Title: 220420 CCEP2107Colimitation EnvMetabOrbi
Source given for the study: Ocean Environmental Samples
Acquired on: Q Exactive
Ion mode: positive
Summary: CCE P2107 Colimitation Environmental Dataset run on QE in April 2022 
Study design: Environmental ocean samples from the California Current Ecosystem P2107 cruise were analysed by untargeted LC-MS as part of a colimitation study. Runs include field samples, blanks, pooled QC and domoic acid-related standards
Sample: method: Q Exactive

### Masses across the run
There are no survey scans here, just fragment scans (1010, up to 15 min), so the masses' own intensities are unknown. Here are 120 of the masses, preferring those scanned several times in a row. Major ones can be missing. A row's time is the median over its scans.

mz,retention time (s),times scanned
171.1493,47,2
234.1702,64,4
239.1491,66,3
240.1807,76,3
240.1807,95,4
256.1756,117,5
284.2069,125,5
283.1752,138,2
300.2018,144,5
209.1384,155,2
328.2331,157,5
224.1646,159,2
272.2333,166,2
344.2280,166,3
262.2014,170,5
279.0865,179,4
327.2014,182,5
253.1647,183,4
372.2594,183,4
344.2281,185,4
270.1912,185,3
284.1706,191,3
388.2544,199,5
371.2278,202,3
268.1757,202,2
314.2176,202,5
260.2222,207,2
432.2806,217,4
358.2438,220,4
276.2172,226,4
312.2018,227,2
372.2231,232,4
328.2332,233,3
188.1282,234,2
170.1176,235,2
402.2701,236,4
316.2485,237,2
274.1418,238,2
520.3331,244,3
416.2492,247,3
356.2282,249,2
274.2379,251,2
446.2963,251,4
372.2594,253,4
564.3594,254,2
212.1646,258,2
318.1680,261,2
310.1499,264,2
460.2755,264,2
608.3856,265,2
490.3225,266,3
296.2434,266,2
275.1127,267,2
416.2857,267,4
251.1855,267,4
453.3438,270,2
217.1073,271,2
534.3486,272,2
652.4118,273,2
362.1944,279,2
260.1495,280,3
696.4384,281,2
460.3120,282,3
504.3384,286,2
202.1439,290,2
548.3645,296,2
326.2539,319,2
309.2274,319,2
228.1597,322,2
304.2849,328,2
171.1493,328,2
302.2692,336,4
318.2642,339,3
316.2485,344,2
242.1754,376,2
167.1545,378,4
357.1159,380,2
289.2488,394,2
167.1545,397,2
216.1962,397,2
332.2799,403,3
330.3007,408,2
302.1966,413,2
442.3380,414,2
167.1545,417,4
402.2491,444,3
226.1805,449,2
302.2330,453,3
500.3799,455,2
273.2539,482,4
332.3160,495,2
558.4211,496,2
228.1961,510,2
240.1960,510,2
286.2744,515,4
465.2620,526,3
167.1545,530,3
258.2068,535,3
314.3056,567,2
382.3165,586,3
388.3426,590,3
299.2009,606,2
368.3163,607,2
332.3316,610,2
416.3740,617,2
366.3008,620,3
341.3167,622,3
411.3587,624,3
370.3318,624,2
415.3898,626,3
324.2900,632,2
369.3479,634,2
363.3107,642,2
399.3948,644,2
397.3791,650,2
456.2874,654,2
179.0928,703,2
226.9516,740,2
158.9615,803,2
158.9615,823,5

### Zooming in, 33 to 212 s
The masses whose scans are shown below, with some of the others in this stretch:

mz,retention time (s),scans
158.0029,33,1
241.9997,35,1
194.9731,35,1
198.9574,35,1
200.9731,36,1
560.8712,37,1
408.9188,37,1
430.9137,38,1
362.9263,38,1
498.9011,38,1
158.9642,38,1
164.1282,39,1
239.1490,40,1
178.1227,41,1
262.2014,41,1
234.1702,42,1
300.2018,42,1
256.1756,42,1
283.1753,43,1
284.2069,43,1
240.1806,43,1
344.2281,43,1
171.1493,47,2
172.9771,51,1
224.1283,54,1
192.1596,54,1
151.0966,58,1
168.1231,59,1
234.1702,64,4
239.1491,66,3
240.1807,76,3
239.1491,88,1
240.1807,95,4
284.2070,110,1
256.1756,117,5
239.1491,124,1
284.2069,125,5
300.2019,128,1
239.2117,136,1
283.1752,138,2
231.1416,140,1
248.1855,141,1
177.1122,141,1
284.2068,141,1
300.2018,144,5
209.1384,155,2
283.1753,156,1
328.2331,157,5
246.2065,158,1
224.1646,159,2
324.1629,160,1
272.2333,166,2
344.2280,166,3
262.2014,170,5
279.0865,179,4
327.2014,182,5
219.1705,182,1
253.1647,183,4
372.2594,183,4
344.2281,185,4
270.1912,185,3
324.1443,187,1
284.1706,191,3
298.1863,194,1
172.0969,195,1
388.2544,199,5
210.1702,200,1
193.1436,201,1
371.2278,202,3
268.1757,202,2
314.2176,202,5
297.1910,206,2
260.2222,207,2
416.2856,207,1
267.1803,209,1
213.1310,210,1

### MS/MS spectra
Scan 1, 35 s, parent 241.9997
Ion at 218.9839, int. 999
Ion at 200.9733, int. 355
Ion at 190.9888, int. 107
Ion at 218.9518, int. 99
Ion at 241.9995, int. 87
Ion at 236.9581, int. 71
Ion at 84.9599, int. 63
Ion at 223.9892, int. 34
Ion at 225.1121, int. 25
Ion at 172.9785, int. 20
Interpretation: Likely inorganic or metal-containing ion.

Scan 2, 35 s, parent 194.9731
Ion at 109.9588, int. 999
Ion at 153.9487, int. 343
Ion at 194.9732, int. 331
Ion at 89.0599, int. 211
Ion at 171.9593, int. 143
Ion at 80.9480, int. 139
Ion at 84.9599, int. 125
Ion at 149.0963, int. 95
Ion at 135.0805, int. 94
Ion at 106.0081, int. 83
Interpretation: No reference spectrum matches. No formula scored well.

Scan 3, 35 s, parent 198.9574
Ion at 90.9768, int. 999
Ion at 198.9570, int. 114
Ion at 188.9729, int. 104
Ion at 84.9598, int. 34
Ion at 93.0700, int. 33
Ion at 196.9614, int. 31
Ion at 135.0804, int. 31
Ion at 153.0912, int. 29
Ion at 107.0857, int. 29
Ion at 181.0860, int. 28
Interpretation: Likely inorganic or metal-containing ion. This scan alone may not settle the call.

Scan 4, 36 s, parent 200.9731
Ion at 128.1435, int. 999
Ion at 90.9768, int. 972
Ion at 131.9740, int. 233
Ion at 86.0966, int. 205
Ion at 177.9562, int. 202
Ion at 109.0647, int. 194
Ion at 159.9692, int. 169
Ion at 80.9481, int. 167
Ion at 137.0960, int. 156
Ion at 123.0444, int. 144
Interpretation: Likely inorganic or metal-containing ion.

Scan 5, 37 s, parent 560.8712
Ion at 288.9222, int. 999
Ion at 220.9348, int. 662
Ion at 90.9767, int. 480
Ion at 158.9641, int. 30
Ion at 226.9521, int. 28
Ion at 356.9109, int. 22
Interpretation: Likely inorganic or metal-containing ion.

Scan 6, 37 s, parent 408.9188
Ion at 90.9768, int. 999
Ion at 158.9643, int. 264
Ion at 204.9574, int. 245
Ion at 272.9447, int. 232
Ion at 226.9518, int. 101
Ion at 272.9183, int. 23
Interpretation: Likely inorganic or metal-containing ion.

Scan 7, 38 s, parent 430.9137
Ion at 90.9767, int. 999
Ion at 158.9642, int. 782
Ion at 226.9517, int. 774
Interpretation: Likely salt cluster ion.

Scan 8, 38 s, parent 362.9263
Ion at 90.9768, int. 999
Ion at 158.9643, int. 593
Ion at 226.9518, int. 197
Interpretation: Likely salt cluster ion.

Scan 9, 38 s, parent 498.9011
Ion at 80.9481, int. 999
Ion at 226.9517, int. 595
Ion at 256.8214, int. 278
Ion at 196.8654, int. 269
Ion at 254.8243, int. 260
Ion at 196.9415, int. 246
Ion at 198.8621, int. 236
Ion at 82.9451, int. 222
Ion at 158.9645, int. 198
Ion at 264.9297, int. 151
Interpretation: Likely salt cluster ion.

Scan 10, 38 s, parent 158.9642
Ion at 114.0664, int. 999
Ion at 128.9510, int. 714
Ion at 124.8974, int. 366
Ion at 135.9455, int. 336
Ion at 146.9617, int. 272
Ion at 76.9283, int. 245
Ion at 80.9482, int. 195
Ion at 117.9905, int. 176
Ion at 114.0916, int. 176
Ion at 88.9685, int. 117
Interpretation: Likely salt cluster ion. This scan alone may not settle the call.

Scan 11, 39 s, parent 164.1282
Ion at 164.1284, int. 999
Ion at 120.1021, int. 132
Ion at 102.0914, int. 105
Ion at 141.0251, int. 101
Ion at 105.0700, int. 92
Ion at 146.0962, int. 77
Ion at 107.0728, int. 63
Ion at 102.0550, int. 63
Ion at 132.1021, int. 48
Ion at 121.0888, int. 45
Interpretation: Ion C7H18NO3+, likely [M+H]+ of C7H17NO3; structure open.

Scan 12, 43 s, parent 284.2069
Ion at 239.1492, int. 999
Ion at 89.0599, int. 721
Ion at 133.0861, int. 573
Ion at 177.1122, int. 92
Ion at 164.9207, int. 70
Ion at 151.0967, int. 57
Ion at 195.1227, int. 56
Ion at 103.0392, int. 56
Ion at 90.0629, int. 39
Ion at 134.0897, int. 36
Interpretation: [M+NH4]+ of C12H26O6; best candidate, uncertain: 3,6,9,12,15-Pentaoxaheptadecan-1-ol, CCOCCOCCOCCOCCOCCO.
Annotated peaks:
- 239.1492: C10H23O6+ (C2H7N lost)
- 195.1227: C8H19O5+ (C4H11NO lost)
- 151.0967: C6H15O4+
- 133.0861: C6H13O3+
- 103.0392: C4H7O3+
- 89.0599: C4H9O2+
Candidates for C12H26O6 [M+NH4]+, with the chance of each:
- 3,6,9,12,15-Pentaoxaheptadecan-1-ol, CCOCCOCCOCCOCCOCCO: 0.54
- other: 0.46

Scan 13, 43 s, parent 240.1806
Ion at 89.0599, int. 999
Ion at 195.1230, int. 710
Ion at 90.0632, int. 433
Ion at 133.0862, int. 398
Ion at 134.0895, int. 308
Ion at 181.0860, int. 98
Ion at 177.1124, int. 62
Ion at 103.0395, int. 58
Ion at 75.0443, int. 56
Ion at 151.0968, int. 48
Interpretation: [M+NH4]+ of C10H22O5, probably 3,6,9,12-Tetraoxatetradecan-1-ol, CCOCCOCCOCCOCCO. Class: Organooxygen compounds.
Annotated peaks:
- 195.1230: C8H19O5+ (C2H7N lost)
- 177.1124: C8H17O4+
- 151.0968: C6H15O4+ (*OCCOCCOCCO)
- 103.0395: C4H7O3+
- 89.0599: C4H9O2+
- 75.0443: C3H7O2+
Candidates for C10H22O5 [M+NH4]+, with the chance of each:
- 3,6,9,12-Tetraoxatetradecan-1-ol, CCOCCOCCOCCOCCO: 0.74
- other: 0.26

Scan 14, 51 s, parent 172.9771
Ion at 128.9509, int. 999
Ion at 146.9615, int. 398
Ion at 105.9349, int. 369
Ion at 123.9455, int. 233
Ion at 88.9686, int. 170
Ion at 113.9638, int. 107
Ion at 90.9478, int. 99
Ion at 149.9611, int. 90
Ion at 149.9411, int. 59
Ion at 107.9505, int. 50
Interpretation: Likely inorganic or metal-containing ion.

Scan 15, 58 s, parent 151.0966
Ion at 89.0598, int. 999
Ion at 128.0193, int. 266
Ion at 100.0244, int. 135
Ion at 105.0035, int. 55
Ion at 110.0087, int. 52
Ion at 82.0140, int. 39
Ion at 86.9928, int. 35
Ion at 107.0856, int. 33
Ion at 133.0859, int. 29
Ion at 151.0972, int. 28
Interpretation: [M+H]+ of C6H14O4, probably Triethylene glycol, OCCOCCOCCO. Class: Organooxygen compounds.
Annotated peaks:
- 151.0972: C6H15O4+ (precursor)
- 89.0598: C4H9O2+ (*CCOCCO)
Candidates for C6H14O4 [M+H]+, with the chance of each:
- Triethylene glycol, OCCOCCOCCO: 0.80
- other: 0.20

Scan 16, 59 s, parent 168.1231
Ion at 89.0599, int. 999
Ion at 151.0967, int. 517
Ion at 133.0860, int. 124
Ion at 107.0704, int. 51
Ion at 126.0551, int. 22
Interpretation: Elutes with scan 15, and the two masses fit one molecule, C6H14O4, as [M+H]+ there and [M+NH4]+ here. [M+NH4]+ of C6H14O4, probably Triethylene glycol, OCCOCCOCCO. Class: Organooxygen compounds.
Annotated peaks:
- 151.0967: C6H15O4+ (NH3 lost)
- 133.0860: C6H13O3+ (H2O + NH3 lost)
- 107.0704: C4H11O3+ (*OCCOCCO)
- 89.0599: C4H9O2+ (*CCOCCO)
Candidates for C6H14O4 [M+NH4]+, with the chance of each:
- Triethylene glycol, OCCOCCOCCO: 0.81
- other: 0.19

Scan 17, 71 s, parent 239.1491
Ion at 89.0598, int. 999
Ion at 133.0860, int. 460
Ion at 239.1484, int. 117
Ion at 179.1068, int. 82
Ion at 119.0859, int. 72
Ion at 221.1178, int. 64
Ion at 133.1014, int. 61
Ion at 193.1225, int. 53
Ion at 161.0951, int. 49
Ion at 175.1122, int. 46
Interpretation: [M+H]+ of C10H22O6, probably pentaethylene glycol, OCCOCCOCCOCCOCCO.
Annotated peaks:
- 239.1484: C10H23O6+ (precursor)
- 133.0860: C6H13O3+ (*CCOCCOCCO)
- 119.0859: C9H11+
- 89.0598: C4H9O2+ (*CCOCCO)
Candidates for C10H22O6 [M+H]+, with the chance of each:
- pentaethylene glycol, OCCOCCOCCOCCOCCO: 0.85
- other: 0.15

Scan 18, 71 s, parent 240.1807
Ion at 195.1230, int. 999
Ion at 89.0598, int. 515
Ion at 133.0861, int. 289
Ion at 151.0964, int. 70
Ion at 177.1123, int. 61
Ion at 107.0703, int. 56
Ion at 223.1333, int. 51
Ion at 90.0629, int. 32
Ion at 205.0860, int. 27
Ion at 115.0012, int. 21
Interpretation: [M+NH4]+ of C10H22O5, probably 3,6,9,12-Tetraoxatetradecan-1-ol, CCOCCOCCOCCOCCO.
Annotated peaks:
- 195.1230: C8H19O5+ (C2H7N lost)
- 177.1123: C8H17O4+
- 151.0964: C6H15O4+ (*OCCOCCOCCO)
- 107.0703: C4H11O3+ (*OCCOCCO)
- 89.0598: C4H9O2+
Candidates for C10H22O5 [M+NH4]+, with the chance of each:
- 3,6,9,12-Tetraoxatetradecan-1-ol, CCOCCOCCOCCOCCO: 0.72
- other: 0.28

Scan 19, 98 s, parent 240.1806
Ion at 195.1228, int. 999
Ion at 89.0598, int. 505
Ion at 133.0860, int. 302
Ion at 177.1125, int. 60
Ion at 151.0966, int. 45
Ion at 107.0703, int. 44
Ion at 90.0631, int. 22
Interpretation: [M+NH4]+ of C10H22O5, probably 3,6,9,12-Tetraoxatetradecan-1-ol, CCOCCOCCOCCOCCO.
Annotated peaks:
- 195.1228: C8H19O5+ (C2H7N lost)
- 177.1125: C8H17O4+
- 151.0966: C6H15O4+ (*OCCOCCOCCO)
- 107.0703: C4H11O3+ (*OCCOCCO)
- 89.0598: C4H9O2+
Candidates for C10H22O5 [M+NH4]+, with the chance of each:
- 3,6,9,12-Tetraoxatetradecan-1-ol, CCOCCOCCOCCOCCO: 0.73
- other: 0.27

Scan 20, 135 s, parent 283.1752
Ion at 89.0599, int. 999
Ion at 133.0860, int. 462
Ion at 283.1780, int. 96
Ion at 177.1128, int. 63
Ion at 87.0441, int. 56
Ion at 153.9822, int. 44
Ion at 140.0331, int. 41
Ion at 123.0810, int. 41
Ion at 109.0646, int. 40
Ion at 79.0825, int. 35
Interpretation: The ion is C12H27O7+.
Annotated peaks:
- 283.1780: C12H27O7+ (precursor)
- 177.1128: C8H17O4+
- 133.0860: C6H13O3+
- 123.0810: C8H11O+
- 89.0599: C4H9O2+
- 87.0441: C4H7O2+

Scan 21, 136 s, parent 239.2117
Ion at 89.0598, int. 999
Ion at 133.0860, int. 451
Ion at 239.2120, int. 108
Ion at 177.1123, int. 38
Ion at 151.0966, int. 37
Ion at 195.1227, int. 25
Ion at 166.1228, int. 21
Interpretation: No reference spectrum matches. No formula scored well.

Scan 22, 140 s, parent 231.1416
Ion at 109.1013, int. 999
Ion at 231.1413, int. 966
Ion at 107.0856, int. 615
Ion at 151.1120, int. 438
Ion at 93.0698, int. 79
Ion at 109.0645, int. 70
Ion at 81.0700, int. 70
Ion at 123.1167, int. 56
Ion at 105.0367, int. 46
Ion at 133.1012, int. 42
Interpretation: Ion formula probably C12H23O2S+. This spectrum alone may not be enough to confirm it.
Annotated peaks:
- 231.1413: C12H23O2S+ (precursor)
- 151.1120: C10H15O+
- 133.1012: C10H13+
- 123.1167: C9H15+
- 109.1013: C8H13+
- 109.0645: C7H9O+
- 107.0856: C8H11+
- 105.0367: C4H9OS+
- 93.0698: C7H9+
- 81.0700: C6H9+

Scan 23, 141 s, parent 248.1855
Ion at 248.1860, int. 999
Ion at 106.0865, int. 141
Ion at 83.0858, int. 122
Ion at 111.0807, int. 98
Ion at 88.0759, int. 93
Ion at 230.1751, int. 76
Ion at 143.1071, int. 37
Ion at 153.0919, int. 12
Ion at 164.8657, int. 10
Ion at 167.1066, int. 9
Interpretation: The ion is C12H26NO4+.
Annotated peaks:
- 248.1860: C12H26NO4+ (precursor)
- 230.1751: C12H24NO3+ (H2O lost)
- 167.1066: C10H15O2+
- 153.0919: C9H13O2+
- 143.1071: C8H15O2+
- 111.0807: C7H11O+
- 106.0865: C4H12NO2+
- 88.0759: C4H10NO+
- 83.0858: C6H11+

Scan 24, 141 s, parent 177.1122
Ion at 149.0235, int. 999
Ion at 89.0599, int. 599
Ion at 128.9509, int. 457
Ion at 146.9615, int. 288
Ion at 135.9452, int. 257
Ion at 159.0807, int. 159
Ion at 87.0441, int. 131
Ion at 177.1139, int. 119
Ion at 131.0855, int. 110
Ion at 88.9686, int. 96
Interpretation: The ion is C8H17O4+. Some main peaks are unassigned, so the spectrum may be mixed.

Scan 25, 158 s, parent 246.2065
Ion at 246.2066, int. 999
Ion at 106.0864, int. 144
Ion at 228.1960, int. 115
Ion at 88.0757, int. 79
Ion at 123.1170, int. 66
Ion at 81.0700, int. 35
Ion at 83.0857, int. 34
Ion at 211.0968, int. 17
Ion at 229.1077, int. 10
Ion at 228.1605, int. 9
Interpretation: Ion C13H28NO3+, likely [M+H]+ of C13H27NO3; structure open.
Annotated peaks:
- 246.2066: C13H28NO3+ (precursor)
- 228.1960: C13H26NO2+ (H2O lost)
- 123.1170: C9H15+
- 106.0864: C4H12NO2+
- 88.0757: C4H10NO+
- 83.0857: C6H11+
- 81.0700: C6H9+

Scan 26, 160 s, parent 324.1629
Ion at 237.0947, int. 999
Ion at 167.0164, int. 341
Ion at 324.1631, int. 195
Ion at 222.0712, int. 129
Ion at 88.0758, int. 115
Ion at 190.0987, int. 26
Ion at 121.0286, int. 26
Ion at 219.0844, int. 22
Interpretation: Ion formula probably C17H26NO3S+.
Annotated peaks:
- 324.1631: C17H26NO3S+ (precursor)
- 237.0947: C13H17O2S+ (C4H9NO lost)
- 222.0712: C12H14O2S+•
- 167.0164: C8H7O2S+
- 88.0758: C4H10NO+
Candidates for C17H25NO3S [M+H]+, with the chance of each:
- CS(=O)c1ccc(C(=O)CCC(C)(C)N2CCOCC2)cc1 (in silico): 0.14
- other: 0.86

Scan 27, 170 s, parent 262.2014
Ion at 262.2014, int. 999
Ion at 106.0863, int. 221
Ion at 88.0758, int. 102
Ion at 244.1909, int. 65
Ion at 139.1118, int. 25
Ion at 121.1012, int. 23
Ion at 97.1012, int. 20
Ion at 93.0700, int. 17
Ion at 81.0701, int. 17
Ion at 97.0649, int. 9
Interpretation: Level 3: related to the [M+H]+ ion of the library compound, O=C(CCCCCCCCCO)N(CCO)CCO, with -CH2 (-14.0157 Da). Formula C13H27NO4, [M+H]+. Most simply one CH2 fewer (demethylated form or lower homolog), position undetermined. Treat the relationship as a lead only.
Annotated peaks:
- 262.2014: C13H28NO4+ (precursor)
- 244.1909: C13H26NO3+ (H2O lost)
- 139.1118: C9H15O+
- 121.1012: C9H13+
- 106.0863: C4H12NO2+
- 97.1012: C7H13+
- 97.0649: C6H9O+
- 93.0700: C7H9+
- 88.0758: C4H10NO+
- 81.0701: C6H9+

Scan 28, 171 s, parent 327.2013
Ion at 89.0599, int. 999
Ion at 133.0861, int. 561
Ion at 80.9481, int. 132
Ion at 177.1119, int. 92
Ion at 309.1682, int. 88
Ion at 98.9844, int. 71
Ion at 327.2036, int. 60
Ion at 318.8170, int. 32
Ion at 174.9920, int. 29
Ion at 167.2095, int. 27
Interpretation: [M+H]+ of C14H30O8: heptaethylene glycol, OCCOCCOCCOCCOCCOCCOCCO.
Annotated peaks:
- 327.2036: C14H31O8+ (precursor)
- 177.1119: C8H17O4+ (*CCOCCOCCOCCO)
- 133.0861: C6H13O3+ (*CCOCCOCCO)
- 89.0599: C4H9O2+ (*CCOCCO)
Candidates for C14H30O8 [M+H]+, with the chance of each:
- heptaethylene glycol, OCCOCCOCCOCCOCCOCCOCCO: 0.95
- other: 0.05

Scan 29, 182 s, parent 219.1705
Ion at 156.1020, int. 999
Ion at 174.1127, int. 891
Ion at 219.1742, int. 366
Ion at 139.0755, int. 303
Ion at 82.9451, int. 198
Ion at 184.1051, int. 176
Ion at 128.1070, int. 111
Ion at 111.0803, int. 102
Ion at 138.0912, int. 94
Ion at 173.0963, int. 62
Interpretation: Ion C10H23N2O3+, likely [M+NH4]+ of C10H19NO3; structure open.
Annotated peaks:
- 174.1127: C8H16NO3+ (C2H7N lost)
- 156.1020: C8H14NO2+
- 138.0912: C8H12NO+
- 128.1070: C7H14NO+ (C3H9NO2 lost)
- 111.0803: C7H11O+

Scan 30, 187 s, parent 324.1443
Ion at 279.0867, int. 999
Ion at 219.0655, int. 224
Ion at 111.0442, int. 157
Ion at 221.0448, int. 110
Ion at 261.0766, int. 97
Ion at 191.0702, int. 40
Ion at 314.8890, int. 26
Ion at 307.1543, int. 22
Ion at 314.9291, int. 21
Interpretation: Ion formula probably C16H22NO6+.
Annotated peaks:
- 279.0867: C14H15O6+ (C2H7N lost)
- 261.0766: C14H13O5+
- 221.0448: C11H9O5+
- 219.0655: C12H11O4+
- 191.0702: C11H11O3+
- 111.0442: C6H7O2+

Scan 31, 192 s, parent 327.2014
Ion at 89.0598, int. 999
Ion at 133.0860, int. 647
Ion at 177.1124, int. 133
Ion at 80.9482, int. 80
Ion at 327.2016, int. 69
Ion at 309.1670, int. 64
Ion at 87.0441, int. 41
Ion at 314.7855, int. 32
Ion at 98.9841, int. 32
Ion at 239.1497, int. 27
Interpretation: [M+H]+ of C14H30O8: heptaethylene glycol, OCCOCCOCCOCCOCCOCCOCCO. Class: Organooxygen compounds.
Annotated peaks:
- 327.2016: C14H31O8+ (precursor)
- 177.1124: C8H17O4+ (*CCOCCOCCOCCO)
- 133.0860: C6H13O3+ (*CCOCCOCCO)
- 89.0598: C4H9O2+ (*CCOCCO)
- 87.0441: C4H7O2+
Candidates for C14H30O8 [M+H]+, with the chance of each:
- heptaethylene glycol, OCCOCCOCCOCCOCCOCCOCCO: 0.97
- other: 0.03

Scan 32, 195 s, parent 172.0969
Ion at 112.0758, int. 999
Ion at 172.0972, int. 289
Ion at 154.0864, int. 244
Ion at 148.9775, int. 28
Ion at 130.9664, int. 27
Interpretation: Ion C8H14NO3+, likely [M+H]+ of C8H13NO3; structure open.
Annotated peaks:
- 172.0972: C8H14NO3+ (precursor)
- 154.0864: C8H12NO2+ (H2O lost)
- 112.0758: C6H10NO+ (C2H4O2 lost)

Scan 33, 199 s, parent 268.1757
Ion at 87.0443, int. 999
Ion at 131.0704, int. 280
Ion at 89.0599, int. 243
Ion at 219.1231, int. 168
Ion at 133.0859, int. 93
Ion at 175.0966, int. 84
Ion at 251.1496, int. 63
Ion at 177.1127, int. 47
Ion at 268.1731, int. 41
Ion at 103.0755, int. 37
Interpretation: Ion C11H26NO6+, likely [M+NH4]+ of C11H22O6; structure open.
Annotated peaks:
- 268.1731: C11H26NO6+ (precursor)
- 251.1496: C11H23O6+ (NH3 lost)
- 219.1231: C10H19O5+
- 177.1127: C8H17O4+ (C3H9NO2 lost)
- 175.0966: C8H15O4+
- 133.0859: C6H13O3+
- 131.0704: C6H11O3+
- 89.0599: C4H9O2+
- 87.0443: C4H7O2+
Candidates for C11H22O6 [M+NH4]+, with the chance of each:
- methyl 3-[2-[2-(2-methoxyethoxy)ethoxy]ethoxy]propanoate, COCCOCCOCCOCCC(=O)OC: 0.12
- other: 0.88

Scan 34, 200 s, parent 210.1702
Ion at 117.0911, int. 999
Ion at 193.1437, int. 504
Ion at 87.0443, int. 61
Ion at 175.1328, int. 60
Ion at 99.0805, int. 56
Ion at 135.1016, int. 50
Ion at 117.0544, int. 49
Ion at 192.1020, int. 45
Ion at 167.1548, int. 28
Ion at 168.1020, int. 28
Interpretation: Ion C9H24NO4+, likely [M+NH4]+ of C9H20O4; structure open.
Annotated peaks:
- 193.1437: C9H21O4+ (NH3 lost)
- 175.1328: C9H19O3+ (H2O + NH3 lost)
- 135.1016: C6H15O3+ (C3H9NO lost)
- 117.0911: C6H13O2+
- 99.0805: C6H11O+
- 87.0443: C4H7O2+
Candidates for C9H20O4 [M+NH4]+, with the chance of each:
- 1-[2-(2-hydroxypropoxy)propoxy]propan-2-ol, CC(O)COCC(C)OCC(C)O: 0.12
- 3-[3-(3-hydroxypropoxy)propoxy]propan-1-ol, OCCCOCCCOCCCO: 0.08
- other: 0.80

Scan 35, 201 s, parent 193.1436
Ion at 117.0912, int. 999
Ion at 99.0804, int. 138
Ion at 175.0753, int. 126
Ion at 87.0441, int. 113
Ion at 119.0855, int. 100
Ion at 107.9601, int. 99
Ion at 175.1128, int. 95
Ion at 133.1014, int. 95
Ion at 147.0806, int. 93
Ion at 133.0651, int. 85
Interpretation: Appears at about the same time as scan 34, and together they fit one molecule, C9H20O4, as [M+NH4]+ there and [M+H]+ here. The ion is then C9H21O4+.
Annotated peaks:
- 117.0912: C6H13O2+ (C3H8O2 lost)
- 99.0804: C6H11O+
- 87.0441: C4H7O2+

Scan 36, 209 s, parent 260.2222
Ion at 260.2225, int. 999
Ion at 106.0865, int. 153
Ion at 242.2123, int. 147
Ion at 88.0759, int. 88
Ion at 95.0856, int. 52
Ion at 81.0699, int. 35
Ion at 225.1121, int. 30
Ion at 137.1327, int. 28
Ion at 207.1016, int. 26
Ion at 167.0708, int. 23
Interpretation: The ion is C14H30NO3+.
Annotated peaks:
- 260.2225: C14H30NO3+ (precursor)
- 242.2123: C14H28NO2+ (H2O lost)
- 137.1327: C10H17+
- 106.0865: C4H12NO2+
- 95.0856: C7H11+
- 88.0759: C4H10NO+
- 81.0699: C6H9+

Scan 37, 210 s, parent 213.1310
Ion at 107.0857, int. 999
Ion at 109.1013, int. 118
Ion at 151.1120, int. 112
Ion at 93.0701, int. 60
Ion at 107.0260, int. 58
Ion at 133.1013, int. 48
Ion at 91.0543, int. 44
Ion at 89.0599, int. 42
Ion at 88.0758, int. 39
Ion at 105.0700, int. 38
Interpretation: The ion is C12H21OS+.
Annotated peaks:
- 151.1120: C10H15O+ (C2H6S lost)
- 133.1013: C10H13+
- 109.1013: C8H13+
- 107.0857: C8H11+
- 93.0701: C7H9+
- 91.0543: C7H7+

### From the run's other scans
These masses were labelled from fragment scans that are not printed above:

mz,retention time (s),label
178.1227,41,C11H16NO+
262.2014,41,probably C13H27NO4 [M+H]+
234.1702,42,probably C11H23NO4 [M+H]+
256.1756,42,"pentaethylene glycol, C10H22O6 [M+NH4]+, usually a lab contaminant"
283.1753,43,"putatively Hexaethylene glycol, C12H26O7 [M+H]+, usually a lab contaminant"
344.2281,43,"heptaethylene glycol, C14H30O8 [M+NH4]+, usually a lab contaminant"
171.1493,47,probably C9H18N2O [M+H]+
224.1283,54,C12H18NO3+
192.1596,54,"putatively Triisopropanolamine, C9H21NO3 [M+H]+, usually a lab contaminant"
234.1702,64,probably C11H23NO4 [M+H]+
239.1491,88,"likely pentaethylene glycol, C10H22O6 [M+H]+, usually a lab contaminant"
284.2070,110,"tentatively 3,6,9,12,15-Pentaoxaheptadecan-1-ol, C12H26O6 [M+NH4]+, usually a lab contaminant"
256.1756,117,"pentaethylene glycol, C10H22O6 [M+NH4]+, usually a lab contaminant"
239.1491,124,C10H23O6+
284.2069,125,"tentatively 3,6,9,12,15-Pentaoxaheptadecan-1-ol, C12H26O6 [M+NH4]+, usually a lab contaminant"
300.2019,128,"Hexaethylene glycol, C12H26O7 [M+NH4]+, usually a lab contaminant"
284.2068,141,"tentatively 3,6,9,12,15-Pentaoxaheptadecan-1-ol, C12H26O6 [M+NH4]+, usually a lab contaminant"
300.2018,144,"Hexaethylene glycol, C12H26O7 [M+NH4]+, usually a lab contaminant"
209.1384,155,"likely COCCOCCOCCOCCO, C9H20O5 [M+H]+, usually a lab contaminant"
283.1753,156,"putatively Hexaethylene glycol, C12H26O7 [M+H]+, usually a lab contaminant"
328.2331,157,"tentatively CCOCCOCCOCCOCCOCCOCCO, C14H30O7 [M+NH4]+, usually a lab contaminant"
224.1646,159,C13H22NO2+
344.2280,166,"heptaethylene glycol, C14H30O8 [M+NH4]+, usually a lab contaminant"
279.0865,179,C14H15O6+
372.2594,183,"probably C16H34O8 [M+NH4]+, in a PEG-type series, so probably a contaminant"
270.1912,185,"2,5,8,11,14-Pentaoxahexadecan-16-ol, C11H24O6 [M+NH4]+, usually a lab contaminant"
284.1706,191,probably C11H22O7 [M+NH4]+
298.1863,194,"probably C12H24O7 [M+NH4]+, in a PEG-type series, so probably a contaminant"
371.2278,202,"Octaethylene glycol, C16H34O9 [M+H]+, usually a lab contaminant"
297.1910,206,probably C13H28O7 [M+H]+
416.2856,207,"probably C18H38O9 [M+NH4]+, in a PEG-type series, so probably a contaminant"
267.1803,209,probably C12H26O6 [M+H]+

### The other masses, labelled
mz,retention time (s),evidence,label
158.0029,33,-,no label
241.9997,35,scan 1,probably an inorganic or metal-containing ion
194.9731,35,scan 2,no label
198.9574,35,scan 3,probably an inorganic or metal-containing ion
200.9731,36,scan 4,probably an inorganic or metal-containing ion
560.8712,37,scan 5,probably an inorganic or metal-containing ion
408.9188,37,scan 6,probably an inorganic or metal-containing ion
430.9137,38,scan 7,probably a salt cluster ion
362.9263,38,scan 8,probably a salt cluster ion
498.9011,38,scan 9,probably a salt cluster ion
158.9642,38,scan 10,probably a salt cluster ion
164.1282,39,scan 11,probably C7H17NO3 [M+H]+
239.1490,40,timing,"probably [M+H]+ of the molecule that gives 256.1756 (pentaethylene glycol), usually a lab contaminant"
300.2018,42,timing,"probably [M+NH4]+ of the molecule that gives 283.1753 (putatively Hexaethylene glycol), usually a lab contaminant"
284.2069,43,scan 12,"tentatively 3,6,9,12,15-Pentaoxaheptadecan-1-ol, C12H26O6 [M+NH4]+, usually a lab contaminant"
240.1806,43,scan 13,"likely 3,6,9,12-Tetraoxatetradecan-1-ol, C10H22O5 [M+NH4]+, usually a lab contaminant"
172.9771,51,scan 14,probably an inorganic or metal-containing ion
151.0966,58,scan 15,"likely Triethylene glycol, C6H14O4 [M+H]+, usually a lab contaminant"
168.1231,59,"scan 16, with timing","probably [M+NH4]+ of the molecule that gives 151.0966 (likely Triethylene glycol), usually a lab contaminant"
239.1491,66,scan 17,"likely pentaethylene glycol, C10H22O6 [M+H]+, usually a lab contaminant"
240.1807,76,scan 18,"likely 3,6,9,12-Tetraoxatetradecan-1-ol, C10H22O5 [M+NH4]+, usually a lab contaminant"
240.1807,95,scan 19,"likely 3,6,9,12-Tetraoxatetradecan-1-ol, C10H22O5 [M+NH4]+, usually a lab contaminant"
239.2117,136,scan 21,no label
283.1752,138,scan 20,C12H27O7+
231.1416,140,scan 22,tentatively C12H23O2S+
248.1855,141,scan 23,C12H26NO4+
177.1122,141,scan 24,probably C8H17O4+ (the spectrum may be mixed)
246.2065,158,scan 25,probably C13H27NO3 [M+H]+
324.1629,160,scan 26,tentatively C17H26NO3S+
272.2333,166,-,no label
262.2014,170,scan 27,probably C13H27NO4 [M+H]+
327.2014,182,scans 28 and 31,"heptaethylene glycol, C14H30O8 [M+H]+, usually a lab contaminant"
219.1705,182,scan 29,probably C10H19NO3 [M+NH4]+
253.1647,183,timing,"probably [M+H]+ of the molecule that gives 270.1912 (2,5,8,11,14-Pentaoxahexadecan-16-ol), usually a lab contaminant"
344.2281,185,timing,"probably [M+NH4]+ of the molecule that gives 327.2014 (heptaethylene glycol), usually a lab contaminant"
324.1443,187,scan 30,tentatively C16H22NO6+
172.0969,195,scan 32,probably C8H13NO3 [M+H]+
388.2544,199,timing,"probably [M+NH4]+ of the molecule that gives 371.2278 (Octaethylene glycol), usually a lab contaminant"
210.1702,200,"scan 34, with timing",probably [M+NH4]+ of the molecule that gives 193.1436 (C9H20O4)
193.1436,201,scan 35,probably C9H20O4 [M+H]+
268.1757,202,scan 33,"probably C11H22O6 [M+NH4]+, in a PEG-type series, so probably a contaminant"
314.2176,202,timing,probably [M+NH4]+ of the molecule that gives 297.1910 (C13H28O7)
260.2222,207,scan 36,C14H30NO3+
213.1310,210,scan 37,C12H21OS+

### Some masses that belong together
- At 42 s, 2 masses probably come from one molecule, pentaethylene glycol (C10H22O6), usually a lab contaminant: 256.1756 [M+NH4]+ and 239.1490 [M+H]+.
- At 43 s, 2 masses probably come from one molecule, putatively Hexaethylene glycol (C12H26O7), usually a lab contaminant: 283.1753 [M+H]+ and 300.2018 [M+NH4]+.
- At 58 s, 2 masses probably come from one molecule, likely Triethylene glycol (C6H14O4), usually a lab contaminant: 151.0966 [M+H]+ and 168.1231 [M+NH4]+.
- At 182 s, 2 masses probably come from one molecule, heptaethylene glycol (C14H30O8), usually a lab contaminant: 327.2014 [M+H]+ and 344.2281 [M+NH4]+.
- At 185 s, 2 masses probably come from one molecule, 2,5,8,11,14-Pentaoxahexadecan-16-ol (C11H24O6), usually a lab contaminant: 270.1912 [M+NH4]+ and 253.1647 [M+H]+.
- At 201 s, 2 masses probably come from one molecule, C9H20O4: 193.1436 [M+H]+ and 210.1702 [M+NH4]+.
- At 202 s, 2 masses probably come from one molecule, Octaethylene glycol (C16H34O9), usually a lab contaminant: 371.2278 [M+H]+ and 388.2544 [M+NH4]+.
- At 206 s, 2 masses probably come from one molecule, C13H28O7: 297.1910 [M+H]+ and 314.2176 [M+NH4]+.